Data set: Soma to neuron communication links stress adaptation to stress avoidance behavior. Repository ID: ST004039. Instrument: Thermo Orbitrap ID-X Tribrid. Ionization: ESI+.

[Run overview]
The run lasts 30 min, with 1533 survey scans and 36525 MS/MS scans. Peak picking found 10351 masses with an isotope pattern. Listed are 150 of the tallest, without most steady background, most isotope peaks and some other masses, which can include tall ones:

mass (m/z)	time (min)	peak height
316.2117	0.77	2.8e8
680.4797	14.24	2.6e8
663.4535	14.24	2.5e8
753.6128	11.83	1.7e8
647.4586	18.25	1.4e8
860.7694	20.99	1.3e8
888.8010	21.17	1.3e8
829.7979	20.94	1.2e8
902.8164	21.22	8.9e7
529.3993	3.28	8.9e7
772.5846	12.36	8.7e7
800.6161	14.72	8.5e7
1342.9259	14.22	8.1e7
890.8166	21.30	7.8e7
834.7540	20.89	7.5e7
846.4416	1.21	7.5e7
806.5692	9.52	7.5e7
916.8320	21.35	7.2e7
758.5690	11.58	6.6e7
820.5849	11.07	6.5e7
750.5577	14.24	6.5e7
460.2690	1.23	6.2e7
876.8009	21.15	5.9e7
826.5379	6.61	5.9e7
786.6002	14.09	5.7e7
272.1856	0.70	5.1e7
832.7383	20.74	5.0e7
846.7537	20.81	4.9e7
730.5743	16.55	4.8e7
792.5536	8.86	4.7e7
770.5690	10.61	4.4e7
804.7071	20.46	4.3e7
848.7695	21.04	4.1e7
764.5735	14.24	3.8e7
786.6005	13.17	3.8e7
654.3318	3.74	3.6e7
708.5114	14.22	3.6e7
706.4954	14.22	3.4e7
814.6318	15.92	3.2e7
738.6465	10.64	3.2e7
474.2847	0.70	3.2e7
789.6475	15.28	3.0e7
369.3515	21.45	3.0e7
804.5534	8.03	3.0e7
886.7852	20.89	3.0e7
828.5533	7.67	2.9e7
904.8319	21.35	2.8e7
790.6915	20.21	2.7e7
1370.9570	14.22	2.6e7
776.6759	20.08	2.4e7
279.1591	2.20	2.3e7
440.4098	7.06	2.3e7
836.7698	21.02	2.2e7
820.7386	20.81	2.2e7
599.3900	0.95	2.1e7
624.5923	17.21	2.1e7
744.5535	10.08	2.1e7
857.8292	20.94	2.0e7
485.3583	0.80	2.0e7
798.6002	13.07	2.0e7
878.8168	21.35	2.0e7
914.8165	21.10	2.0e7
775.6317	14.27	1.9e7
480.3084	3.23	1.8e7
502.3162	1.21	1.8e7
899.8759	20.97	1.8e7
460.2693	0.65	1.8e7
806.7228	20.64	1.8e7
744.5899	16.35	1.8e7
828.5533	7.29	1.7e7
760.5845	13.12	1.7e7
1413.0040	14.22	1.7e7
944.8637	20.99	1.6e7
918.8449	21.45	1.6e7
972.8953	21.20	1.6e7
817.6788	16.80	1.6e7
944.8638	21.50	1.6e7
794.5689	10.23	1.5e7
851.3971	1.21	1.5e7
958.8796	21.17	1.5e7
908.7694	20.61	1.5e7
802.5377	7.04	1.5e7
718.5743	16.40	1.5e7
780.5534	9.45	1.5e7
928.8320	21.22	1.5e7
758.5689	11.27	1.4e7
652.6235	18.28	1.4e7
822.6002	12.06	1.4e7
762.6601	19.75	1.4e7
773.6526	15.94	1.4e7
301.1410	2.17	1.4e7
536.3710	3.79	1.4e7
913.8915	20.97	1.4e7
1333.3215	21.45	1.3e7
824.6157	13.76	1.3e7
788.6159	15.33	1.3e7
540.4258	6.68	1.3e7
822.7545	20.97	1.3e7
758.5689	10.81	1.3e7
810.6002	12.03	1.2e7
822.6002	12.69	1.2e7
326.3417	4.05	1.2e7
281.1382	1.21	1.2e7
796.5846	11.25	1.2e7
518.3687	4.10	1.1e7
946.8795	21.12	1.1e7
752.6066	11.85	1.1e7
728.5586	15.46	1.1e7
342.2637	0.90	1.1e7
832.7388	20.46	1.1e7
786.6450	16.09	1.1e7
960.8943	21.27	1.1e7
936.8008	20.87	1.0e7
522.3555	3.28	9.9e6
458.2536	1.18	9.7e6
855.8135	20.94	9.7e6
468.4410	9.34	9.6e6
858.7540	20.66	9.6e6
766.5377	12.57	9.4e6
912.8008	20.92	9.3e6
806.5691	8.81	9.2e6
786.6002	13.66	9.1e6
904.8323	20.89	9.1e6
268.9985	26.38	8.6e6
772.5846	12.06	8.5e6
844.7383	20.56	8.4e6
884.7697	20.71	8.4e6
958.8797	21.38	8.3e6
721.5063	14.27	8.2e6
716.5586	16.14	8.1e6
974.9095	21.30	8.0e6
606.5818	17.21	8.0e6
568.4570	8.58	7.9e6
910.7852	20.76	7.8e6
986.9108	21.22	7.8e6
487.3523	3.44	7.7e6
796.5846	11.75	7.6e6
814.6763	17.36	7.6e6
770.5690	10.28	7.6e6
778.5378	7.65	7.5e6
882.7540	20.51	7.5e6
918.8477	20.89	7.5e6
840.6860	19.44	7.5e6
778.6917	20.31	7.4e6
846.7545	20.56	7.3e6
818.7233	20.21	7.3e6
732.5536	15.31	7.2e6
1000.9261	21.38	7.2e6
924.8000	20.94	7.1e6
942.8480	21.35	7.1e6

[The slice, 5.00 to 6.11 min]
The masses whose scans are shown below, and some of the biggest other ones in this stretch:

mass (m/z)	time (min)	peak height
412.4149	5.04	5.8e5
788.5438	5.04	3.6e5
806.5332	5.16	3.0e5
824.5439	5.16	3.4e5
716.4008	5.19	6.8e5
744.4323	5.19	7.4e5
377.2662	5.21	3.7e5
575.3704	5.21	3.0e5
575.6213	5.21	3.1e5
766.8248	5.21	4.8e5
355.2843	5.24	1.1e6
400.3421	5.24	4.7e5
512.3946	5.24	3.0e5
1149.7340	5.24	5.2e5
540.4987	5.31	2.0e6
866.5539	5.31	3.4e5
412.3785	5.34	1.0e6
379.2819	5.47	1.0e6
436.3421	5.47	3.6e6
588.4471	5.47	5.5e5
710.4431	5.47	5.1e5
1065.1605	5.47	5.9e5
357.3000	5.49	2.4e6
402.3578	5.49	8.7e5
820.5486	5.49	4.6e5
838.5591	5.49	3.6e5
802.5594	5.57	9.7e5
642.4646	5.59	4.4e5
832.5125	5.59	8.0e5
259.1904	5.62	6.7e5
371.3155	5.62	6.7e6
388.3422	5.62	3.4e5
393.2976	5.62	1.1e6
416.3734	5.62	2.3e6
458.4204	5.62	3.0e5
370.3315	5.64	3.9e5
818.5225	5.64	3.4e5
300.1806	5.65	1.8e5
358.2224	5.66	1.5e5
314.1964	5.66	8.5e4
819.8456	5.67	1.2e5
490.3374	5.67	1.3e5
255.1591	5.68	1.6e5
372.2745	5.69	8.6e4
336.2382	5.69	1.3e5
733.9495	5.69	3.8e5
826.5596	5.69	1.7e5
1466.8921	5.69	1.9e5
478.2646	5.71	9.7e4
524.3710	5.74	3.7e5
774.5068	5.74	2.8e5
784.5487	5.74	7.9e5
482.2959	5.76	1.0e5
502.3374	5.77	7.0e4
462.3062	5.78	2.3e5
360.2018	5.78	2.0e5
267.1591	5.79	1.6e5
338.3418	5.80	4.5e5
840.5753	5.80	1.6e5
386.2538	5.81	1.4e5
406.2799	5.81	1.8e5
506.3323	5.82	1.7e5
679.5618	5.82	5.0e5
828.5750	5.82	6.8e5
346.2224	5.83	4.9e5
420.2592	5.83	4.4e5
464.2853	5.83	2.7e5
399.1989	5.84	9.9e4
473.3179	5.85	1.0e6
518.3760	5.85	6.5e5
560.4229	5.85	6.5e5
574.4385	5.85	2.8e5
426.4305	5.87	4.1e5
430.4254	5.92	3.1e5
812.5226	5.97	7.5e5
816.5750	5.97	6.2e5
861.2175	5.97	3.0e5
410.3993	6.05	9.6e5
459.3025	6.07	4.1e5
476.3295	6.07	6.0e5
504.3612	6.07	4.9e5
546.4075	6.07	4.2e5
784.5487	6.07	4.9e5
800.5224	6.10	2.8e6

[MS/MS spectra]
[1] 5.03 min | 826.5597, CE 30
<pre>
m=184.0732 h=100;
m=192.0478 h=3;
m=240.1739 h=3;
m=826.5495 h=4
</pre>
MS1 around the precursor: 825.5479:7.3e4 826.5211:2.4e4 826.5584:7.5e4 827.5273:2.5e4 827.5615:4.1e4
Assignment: Ion formula probably C45H81NO10P+. Estimated probability 0.72. Class: Glycerophospholipids. A better scan would help confirm this.
Peak assignments:
- 826.5495 = C45H81NO10P+ precursor
- 184.0732 = C5H15NO4P+
Candidates for C45H80NO10P [M+H]+, with the chance of each:
- CCCCCCCCCCCCCCCCC(=O)OCC(COP(=O)([O-])OCC[N+](C)(C)C)OC(=O)CCCC=CCC1C=CC(=O)C1C=CC(O)CCCCC: 0.08
- CCCCCCCCCCCCCCCCC(=O)OC(COC(=O)CCCC=CCC1C=CC(=O)C1C=CC(O)CCCCC)COP(=O)([O-])OCC[N+](C)(C)C: 0.04
- not listed: 0.88

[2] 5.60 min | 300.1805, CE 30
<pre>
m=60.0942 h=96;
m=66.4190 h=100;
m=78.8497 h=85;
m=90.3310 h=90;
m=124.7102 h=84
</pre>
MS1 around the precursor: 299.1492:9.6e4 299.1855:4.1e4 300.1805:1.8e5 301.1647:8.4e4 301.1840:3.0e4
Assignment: Ion formula probably C15H26NO5+. Another ion of the same compound would help confirm this. Much of the strong signal is not assigned to this ion.

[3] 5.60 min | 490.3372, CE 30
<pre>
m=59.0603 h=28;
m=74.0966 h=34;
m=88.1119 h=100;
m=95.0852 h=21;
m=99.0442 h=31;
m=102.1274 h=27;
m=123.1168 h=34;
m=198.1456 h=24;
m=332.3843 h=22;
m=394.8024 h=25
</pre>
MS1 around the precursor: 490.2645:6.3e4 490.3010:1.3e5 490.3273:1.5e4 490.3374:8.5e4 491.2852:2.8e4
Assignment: By mass alone: 123.1168 C9H15+, 102.1274 C6H16N+, 99.0442 C5H7O2+, 95.0852 C7H11+, 88.1119 C5H14N+, 74.0966 C4H12N+, 59.0603 C2H7N2+. Formula: undetermined. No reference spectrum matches. The spectrum may be mixed.

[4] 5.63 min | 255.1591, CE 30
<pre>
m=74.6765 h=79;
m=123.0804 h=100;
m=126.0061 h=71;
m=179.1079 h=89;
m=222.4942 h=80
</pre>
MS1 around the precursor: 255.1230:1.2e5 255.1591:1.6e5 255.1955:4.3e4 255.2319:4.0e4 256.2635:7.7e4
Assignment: Ion formula probably C14H23O4+. A better scan would help confirm this. Much of the strong signal is not assigned to this ion. The spectrum may be mixed.

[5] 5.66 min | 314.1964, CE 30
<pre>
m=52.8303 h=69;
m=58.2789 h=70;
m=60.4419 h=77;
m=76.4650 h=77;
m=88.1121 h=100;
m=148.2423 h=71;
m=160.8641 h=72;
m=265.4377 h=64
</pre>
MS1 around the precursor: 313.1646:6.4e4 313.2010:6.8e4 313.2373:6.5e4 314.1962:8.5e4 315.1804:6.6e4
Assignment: Ion formula probably C16H28NO5+. Another ion of the same compound would help confirm this. Much of the strong signal is not assigned to this ion. The spectrum may be mixed.

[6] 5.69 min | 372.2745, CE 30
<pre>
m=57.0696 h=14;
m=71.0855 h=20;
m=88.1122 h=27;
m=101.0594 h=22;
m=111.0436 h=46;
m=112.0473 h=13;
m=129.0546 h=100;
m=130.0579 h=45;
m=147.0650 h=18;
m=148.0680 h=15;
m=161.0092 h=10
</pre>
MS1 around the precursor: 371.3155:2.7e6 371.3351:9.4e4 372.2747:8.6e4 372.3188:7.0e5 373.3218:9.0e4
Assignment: Ion formula probably C20H38NO5+. A better scan would help confirm this. Estimated probability 0.86. The spectrum may be mixed.
Peak assignments:
- 147.0650 = C6H11O4+
- 129.0546 = C6H9O3+
- 111.0436 = C6H7O2+
- 101.0594 = C5H9O2+
- 88.1122 = C5H14N+
- 71.0855 = C5H11+
- 57.0696 = C4H9+

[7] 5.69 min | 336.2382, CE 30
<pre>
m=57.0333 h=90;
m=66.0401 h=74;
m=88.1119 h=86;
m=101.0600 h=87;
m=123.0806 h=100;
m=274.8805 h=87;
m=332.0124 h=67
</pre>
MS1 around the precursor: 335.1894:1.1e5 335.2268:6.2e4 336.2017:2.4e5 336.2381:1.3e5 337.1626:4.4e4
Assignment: The ion is C16H34NO6+. A better scan would help confirm this. Estimated probability 0.95. The spectrum may be mixed.
Peak assignments:
- 123.0806 = C8H11O+
- 101.0600 = C5H9O2+
- 57.0333 = C3H5O+

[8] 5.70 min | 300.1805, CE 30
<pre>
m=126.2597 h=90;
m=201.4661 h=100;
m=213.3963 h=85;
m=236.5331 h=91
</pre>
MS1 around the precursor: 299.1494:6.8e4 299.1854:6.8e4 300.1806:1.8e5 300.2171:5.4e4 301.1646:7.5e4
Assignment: Ion formula probably C15H26NO5+. Another ion of the same compound would help confirm this. Much of the strong signal is not assigned to this ion.

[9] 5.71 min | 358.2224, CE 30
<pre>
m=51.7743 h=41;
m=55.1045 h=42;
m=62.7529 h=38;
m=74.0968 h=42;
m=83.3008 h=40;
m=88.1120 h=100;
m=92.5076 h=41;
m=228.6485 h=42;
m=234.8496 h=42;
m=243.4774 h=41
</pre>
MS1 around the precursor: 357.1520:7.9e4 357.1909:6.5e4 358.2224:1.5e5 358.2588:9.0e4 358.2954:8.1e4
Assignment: Ion formula probably C18H32NO6+. A better scan would help confirm this. Much of the strong signal is not assigned to this ion. The spectrum may be mixed.

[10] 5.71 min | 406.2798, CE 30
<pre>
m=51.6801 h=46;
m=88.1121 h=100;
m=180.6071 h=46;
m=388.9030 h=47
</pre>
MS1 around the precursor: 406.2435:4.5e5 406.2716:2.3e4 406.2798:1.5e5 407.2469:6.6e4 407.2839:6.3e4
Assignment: Ion formula probably C20H40NO7+. Another ion of the same compound would help confirm this. Much of the strong signal is not assigned to this ion. The spectrum may be mixed.

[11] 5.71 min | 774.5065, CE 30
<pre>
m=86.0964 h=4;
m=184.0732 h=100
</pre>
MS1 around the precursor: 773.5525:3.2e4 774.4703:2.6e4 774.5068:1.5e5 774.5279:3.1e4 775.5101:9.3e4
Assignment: [M+H]+ of PC 36:8, C44H72NO8P (rule-based lipid annotation).
Peak assignments:
- 184.0732 = C5H15NO4P+
- 86.0964 = C5H12N+

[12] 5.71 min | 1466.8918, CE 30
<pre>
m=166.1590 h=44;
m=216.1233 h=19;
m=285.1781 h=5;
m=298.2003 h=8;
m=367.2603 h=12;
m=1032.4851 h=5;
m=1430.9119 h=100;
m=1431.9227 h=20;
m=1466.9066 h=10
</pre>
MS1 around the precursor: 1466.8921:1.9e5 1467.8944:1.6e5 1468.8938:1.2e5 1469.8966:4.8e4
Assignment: Precursor loses HCl to 1430.9119. By mass alone: 166.1590 C11H20N+. Formula: undetermined. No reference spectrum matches.

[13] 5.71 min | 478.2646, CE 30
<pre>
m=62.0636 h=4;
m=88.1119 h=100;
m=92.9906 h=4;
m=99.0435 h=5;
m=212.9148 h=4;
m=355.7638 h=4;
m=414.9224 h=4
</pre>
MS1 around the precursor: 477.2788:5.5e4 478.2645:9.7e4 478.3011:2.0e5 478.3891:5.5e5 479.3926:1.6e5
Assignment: By mass alone: 99.0435 C5H7O2+, 88.1119 C5H14N+. Formula: undetermined. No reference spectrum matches. The spectrum may be mixed.

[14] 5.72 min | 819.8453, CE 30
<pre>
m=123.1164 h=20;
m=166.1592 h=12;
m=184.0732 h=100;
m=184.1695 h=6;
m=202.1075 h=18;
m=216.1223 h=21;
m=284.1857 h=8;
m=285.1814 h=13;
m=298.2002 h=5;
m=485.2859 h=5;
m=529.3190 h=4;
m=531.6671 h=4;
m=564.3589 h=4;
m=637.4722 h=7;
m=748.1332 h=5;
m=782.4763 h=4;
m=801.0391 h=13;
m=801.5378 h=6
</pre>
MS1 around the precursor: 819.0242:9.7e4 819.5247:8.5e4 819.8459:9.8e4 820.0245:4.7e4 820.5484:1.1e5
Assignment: By mass alone: 166.1592 C11H20N+, 123.1164 C9H15+. Formula: undetermined. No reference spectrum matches. The spectrum may be mixed.

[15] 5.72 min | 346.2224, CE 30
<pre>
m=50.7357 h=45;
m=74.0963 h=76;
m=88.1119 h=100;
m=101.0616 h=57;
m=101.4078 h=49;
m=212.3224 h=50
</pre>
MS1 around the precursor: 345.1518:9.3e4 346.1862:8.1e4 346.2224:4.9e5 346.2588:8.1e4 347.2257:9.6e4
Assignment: Ion formula probably C17H32NO6+. A better scan would help confirm this. Much of the strong signal is not assigned to this ion.

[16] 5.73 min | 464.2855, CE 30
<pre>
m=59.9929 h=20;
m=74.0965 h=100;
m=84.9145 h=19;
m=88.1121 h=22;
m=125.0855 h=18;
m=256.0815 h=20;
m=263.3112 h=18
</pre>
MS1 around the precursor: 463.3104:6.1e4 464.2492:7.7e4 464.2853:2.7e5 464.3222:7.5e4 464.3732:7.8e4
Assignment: Ion formula probably C22H42NO9+. Another ion of the same compound would help confirm this. Estimated probability 0.83.
Peak assignments:
- 88.1121 = C5H14N+
- 74.0965 = C4H12N+

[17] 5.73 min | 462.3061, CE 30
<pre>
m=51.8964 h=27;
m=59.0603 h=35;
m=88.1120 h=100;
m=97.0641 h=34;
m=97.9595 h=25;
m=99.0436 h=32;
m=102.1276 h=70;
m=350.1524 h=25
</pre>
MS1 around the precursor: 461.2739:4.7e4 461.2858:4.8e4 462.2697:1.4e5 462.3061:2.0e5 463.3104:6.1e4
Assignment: By mass alone: 102.1276 C6H16N+, 99.0436 C5H7O2+, 88.1120 C5H14N+, 59.0603 C2H7N2+. Formula: undetermined. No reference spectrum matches. The spectrum may be mixed.

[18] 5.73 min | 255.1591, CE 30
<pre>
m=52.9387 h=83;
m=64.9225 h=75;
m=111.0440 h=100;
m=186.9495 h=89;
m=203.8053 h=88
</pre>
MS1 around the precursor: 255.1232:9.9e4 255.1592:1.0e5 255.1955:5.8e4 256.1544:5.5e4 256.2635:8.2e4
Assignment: Ion formula probably C14H23O4+. A better scan would help confirm this. Much of the strong signal is not assigned to this ion. The spectrum may be mixed.

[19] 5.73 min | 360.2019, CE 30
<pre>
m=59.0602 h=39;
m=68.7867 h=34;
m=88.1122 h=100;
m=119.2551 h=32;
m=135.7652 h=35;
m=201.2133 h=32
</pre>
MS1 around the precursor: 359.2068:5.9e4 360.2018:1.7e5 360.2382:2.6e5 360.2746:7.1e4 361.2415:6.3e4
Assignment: Ion formula probably C17H30NO7+. A better scan would help confirm this. Much of the strong signal is not assigned to this ion. The spectrum may be mixed.

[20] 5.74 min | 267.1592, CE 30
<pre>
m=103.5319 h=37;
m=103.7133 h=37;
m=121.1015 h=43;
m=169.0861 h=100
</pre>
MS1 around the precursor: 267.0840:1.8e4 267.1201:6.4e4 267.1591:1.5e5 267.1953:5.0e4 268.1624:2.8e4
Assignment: The ion is C15H23O4+. A better scan would help confirm this. Estimated probability 0.97.
Peak assignments:
- 169.0861 = C9H13O3+ loss of C6H10O
- 121.1015 = C9H13+ loss of C6H10O4

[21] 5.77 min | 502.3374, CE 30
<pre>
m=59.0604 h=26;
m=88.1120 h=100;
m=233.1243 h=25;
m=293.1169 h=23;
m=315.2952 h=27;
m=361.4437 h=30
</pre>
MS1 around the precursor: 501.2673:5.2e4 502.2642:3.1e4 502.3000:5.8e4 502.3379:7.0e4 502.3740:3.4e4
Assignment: By mass alone: 88.1120 C5H14N+, 59.0604 C2H7N2+. Formula: undetermined. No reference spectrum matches. The spectrum may be mixed.

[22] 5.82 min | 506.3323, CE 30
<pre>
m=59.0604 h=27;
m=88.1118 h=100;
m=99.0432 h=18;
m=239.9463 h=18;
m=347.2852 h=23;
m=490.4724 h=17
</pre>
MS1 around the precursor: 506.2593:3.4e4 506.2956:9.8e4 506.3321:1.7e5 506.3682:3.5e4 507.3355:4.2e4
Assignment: By mass alone: 88.1118 C5H14N+, 59.0604 C2H7N2+. Formula: undetermined. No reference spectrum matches. The spectrum may be mixed.

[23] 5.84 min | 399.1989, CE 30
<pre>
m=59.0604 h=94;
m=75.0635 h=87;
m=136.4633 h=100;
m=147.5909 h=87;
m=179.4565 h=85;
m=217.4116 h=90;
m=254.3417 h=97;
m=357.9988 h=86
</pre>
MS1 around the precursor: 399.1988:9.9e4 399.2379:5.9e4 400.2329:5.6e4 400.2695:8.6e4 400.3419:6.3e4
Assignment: Ion formula probably C18H32NaO8+. Another ion of the same compound would help confirm this. Much of the strong signal is not assigned to this ion. The spectrum may be mixed.

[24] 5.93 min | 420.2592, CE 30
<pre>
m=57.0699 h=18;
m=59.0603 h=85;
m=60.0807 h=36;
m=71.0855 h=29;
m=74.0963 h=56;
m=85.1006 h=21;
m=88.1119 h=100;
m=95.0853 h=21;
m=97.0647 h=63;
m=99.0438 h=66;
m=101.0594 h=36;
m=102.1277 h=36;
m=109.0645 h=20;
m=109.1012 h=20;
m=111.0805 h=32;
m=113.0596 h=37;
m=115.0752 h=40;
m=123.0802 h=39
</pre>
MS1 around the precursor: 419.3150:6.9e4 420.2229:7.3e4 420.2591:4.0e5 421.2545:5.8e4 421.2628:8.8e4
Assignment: Ion formula probably C20H38NO8+. Estimated probability 0.88.
Peak assignments:
- 123.0802 = C8H11O+
- 115.0752 = C6H11O2+
- 113.0596 = C6H9O2+
- 111.0805 = C7H11O+
- 109.1012 = C8H13+
- 109.0645 = C7H9O+
- 101.0594 = C5H9O2+
- 99.0438 = C5H7O2+
- 97.0647 = C6H9O+
- 95.0853 = C7H11+
- 85.1006 = C6H13+
- 71.0855 = C5H11+
- 57.0699 = C4H9+

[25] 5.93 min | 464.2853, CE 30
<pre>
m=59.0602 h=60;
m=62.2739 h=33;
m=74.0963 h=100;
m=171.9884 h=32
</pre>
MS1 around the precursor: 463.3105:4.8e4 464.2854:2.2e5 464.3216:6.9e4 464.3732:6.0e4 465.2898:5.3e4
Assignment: Ion formula probably C22H42NO9+. Another ion of the same compound would help confirm this.

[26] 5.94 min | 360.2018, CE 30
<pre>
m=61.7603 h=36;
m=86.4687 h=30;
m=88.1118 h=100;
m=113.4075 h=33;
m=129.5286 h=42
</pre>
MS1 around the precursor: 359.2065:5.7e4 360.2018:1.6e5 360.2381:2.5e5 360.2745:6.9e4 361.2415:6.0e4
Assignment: Ion formula probably C17H30NO7+. Another ion of the same compound would help confirm this. Much of the strong signal is not assigned to this ion. The spectrum may be mixed.

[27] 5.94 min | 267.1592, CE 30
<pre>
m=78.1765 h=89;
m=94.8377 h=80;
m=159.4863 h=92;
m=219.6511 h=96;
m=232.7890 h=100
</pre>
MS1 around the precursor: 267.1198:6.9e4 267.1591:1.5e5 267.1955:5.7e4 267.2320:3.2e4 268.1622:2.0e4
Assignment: Ion formula probably C15H23O4+. A better scan would help confirm this. Much of the strong signal is not assigned to this ion. The spectrum may be mixed.

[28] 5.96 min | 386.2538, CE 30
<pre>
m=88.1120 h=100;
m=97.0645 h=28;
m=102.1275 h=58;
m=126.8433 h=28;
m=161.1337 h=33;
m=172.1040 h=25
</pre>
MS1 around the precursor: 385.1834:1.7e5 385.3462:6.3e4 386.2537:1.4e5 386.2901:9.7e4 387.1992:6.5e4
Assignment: Ion formula probably C20H36NO6+. Another ion of the same compound would help confirm this. Estimated probability 0.79. The spectrum may be mixed.
Peak assignments:
- 102.1275 = C6H16N+
- 97.0645 = C6H9O+
- 88.1120 = C5H14N+

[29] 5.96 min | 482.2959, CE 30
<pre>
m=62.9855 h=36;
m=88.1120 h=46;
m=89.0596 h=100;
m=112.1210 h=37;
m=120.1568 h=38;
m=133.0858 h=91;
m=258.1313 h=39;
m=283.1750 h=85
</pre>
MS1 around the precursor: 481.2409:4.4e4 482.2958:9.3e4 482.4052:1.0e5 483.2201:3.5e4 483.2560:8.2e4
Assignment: The ion is C22H44NO10+. Estimated probability 0.97.
Peak assignments:
- 283.1750 = C12H27O7+ loss of C10H17NO3
- 133.0858 = C6H13O3+
- 89.0596 = C4H9O2+
- 88.1120 = C5H14N+

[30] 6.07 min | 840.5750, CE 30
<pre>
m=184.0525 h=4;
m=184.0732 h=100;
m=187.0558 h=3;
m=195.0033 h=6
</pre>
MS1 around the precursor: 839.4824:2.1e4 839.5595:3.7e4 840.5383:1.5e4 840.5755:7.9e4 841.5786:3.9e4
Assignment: The ion is C46H83NO10P+. Estimated probability 0.92. Class: Glycerophospholipids.
Peak assignments:
- 184.0732 = C5H15NO4P+

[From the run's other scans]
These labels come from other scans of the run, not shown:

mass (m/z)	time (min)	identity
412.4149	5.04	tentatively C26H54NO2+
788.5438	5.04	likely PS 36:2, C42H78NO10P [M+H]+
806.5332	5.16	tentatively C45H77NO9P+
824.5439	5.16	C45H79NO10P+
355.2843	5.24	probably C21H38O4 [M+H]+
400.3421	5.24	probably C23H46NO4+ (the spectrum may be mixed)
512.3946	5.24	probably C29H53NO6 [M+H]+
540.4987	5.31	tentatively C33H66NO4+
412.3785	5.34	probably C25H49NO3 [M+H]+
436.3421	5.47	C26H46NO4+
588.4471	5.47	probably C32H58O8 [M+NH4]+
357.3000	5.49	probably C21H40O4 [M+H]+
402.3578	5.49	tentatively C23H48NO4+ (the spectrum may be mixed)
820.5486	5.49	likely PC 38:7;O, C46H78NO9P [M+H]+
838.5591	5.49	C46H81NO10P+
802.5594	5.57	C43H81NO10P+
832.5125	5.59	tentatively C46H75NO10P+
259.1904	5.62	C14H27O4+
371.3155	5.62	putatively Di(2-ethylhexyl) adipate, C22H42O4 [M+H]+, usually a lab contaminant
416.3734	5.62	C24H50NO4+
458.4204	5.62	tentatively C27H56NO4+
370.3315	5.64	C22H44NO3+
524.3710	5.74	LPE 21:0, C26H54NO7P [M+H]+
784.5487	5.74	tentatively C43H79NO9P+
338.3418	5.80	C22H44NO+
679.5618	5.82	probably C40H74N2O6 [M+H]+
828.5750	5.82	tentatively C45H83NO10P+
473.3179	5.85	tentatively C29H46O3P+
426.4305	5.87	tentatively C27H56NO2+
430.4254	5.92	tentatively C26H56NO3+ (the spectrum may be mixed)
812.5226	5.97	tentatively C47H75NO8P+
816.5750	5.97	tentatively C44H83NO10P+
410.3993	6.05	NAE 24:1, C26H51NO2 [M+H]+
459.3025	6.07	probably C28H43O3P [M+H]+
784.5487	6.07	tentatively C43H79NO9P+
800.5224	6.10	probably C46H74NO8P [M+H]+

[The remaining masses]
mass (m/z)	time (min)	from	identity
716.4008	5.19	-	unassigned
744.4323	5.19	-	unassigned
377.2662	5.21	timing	probably [M+Na]+ of the molecule that gives 355.2843 (C21H38O4)
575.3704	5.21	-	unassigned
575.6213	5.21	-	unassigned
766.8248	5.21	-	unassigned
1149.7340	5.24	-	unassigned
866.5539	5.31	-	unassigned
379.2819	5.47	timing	probably [M+Na]+ of the molecule that gives 357.3000 (C21H40O4)
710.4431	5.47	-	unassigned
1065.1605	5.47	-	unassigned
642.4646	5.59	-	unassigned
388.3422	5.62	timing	probably [M+NH4]+ of the molecule that gives 371.3155 (putatively Di(2-ethylhexyl) adipate), usually a lab contaminant
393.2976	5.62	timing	probably [M+Na]+ of the molecule that gives 371.3155 (putatively Di(2-ethylhexyl) adipate), usually a lab contaminant
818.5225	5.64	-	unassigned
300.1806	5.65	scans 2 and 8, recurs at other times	tentatively C15H26NO5+ (the spectrum may be mixed) (perhaps background, or a peak's tail)
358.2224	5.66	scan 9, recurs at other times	tentatively C18H32NO6+ (the spectrum may be mixed) (perhaps background, or a peak's tail)
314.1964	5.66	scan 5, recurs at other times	tentatively C16H28NO5+ (the spectrum may be mixed) (perhaps background, or a peak's tail)
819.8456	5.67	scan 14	unassigned
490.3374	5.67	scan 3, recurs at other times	unassigned (perhaps background, or a peak's tail)
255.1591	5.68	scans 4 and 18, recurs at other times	tentatively C14H23O4+ (the spectrum may be mixed) (perhaps background, or a peak's tail)
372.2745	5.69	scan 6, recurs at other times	tentatively C20H38NO5+ (the spectrum may be mixed) (perhaps background, or a peak's tail)
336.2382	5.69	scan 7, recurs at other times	probably C16H34NO6+ (the spectrum may be mixed) (perhaps background, or a peak's tail)
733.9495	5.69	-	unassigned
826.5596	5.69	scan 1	tentatively C45H81NO10P+
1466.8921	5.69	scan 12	unassigned
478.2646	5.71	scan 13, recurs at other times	unassigned (perhaps background, or a peak's tail)
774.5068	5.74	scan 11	PC 36:8, C44H72NO8P [M+H]+
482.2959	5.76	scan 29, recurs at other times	C22H44NO10+ (perhaps background, or a peak's tail)
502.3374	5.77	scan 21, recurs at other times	unassigned (perhaps background, or a peak's tail)
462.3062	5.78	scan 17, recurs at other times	unassigned (perhaps background, or a peak's tail)
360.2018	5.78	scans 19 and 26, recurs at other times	tentatively C17H30NO7+ (the spectrum may be mixed) (perhaps background, or a peak's tail)
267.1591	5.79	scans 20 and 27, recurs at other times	probably C15H23O4+ (perhaps background, or a peak's tail)
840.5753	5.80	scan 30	C46H83NO10P+
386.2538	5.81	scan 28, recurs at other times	tentatively C20H36NO6+ (the spectrum may be mixed) (perhaps background, or a peak's tail)
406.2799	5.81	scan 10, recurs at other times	tentatively C20H40NO7+ (the spectrum may be mixed) (perhaps background, or a peak's tail)
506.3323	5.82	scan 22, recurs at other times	unassigned (perhaps background, or a peak's tail)
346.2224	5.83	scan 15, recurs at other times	tentatively C17H32NO6+ (the spectrum may be mixed) (perhaps background, or a peak's tail)
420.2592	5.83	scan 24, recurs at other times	tentatively C20H38NO8+ (perhaps background, or a peak's tail)
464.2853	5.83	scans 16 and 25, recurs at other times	tentatively C22H42NO9+ (perhaps background, or a peak's tail)
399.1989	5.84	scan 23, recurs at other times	tentatively C18H32NaO8+ (the spectrum may be mixed) (perhaps background, or a peak's tail)
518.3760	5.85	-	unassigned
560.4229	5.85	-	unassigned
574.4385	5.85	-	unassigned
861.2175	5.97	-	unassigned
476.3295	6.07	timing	probably [M+NH4]+ of the molecule that gives 459.3025 (C28H43O3P)
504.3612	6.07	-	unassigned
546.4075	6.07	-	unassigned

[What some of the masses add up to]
- At 5.24 min, 2 masses probably come from one molecule, C21H38O4: 355.2843 [M+H]+ and 377.2662 [M+Na]+.
- At 5.49 min, 2 masses probably come from one molecule, C21H40O4: 357.3000 [M+H]+ and 379.2819 [M+Na]+.
- At 5.62 min, 3 masses probably come from one molecule, putatively Di(2-ethylhexyl) adipate (C22H42O4), usually a lab contaminant: 371.3155 [M+H]+, 393.2976 [M+Na]+ and 388.3422 [M+NH4]+.
- At 6.07 min, 2 masses probably come from one molecule, C28H43O3P: 459.3025 [M+H]+ and 476.3295 [M+NH4]+.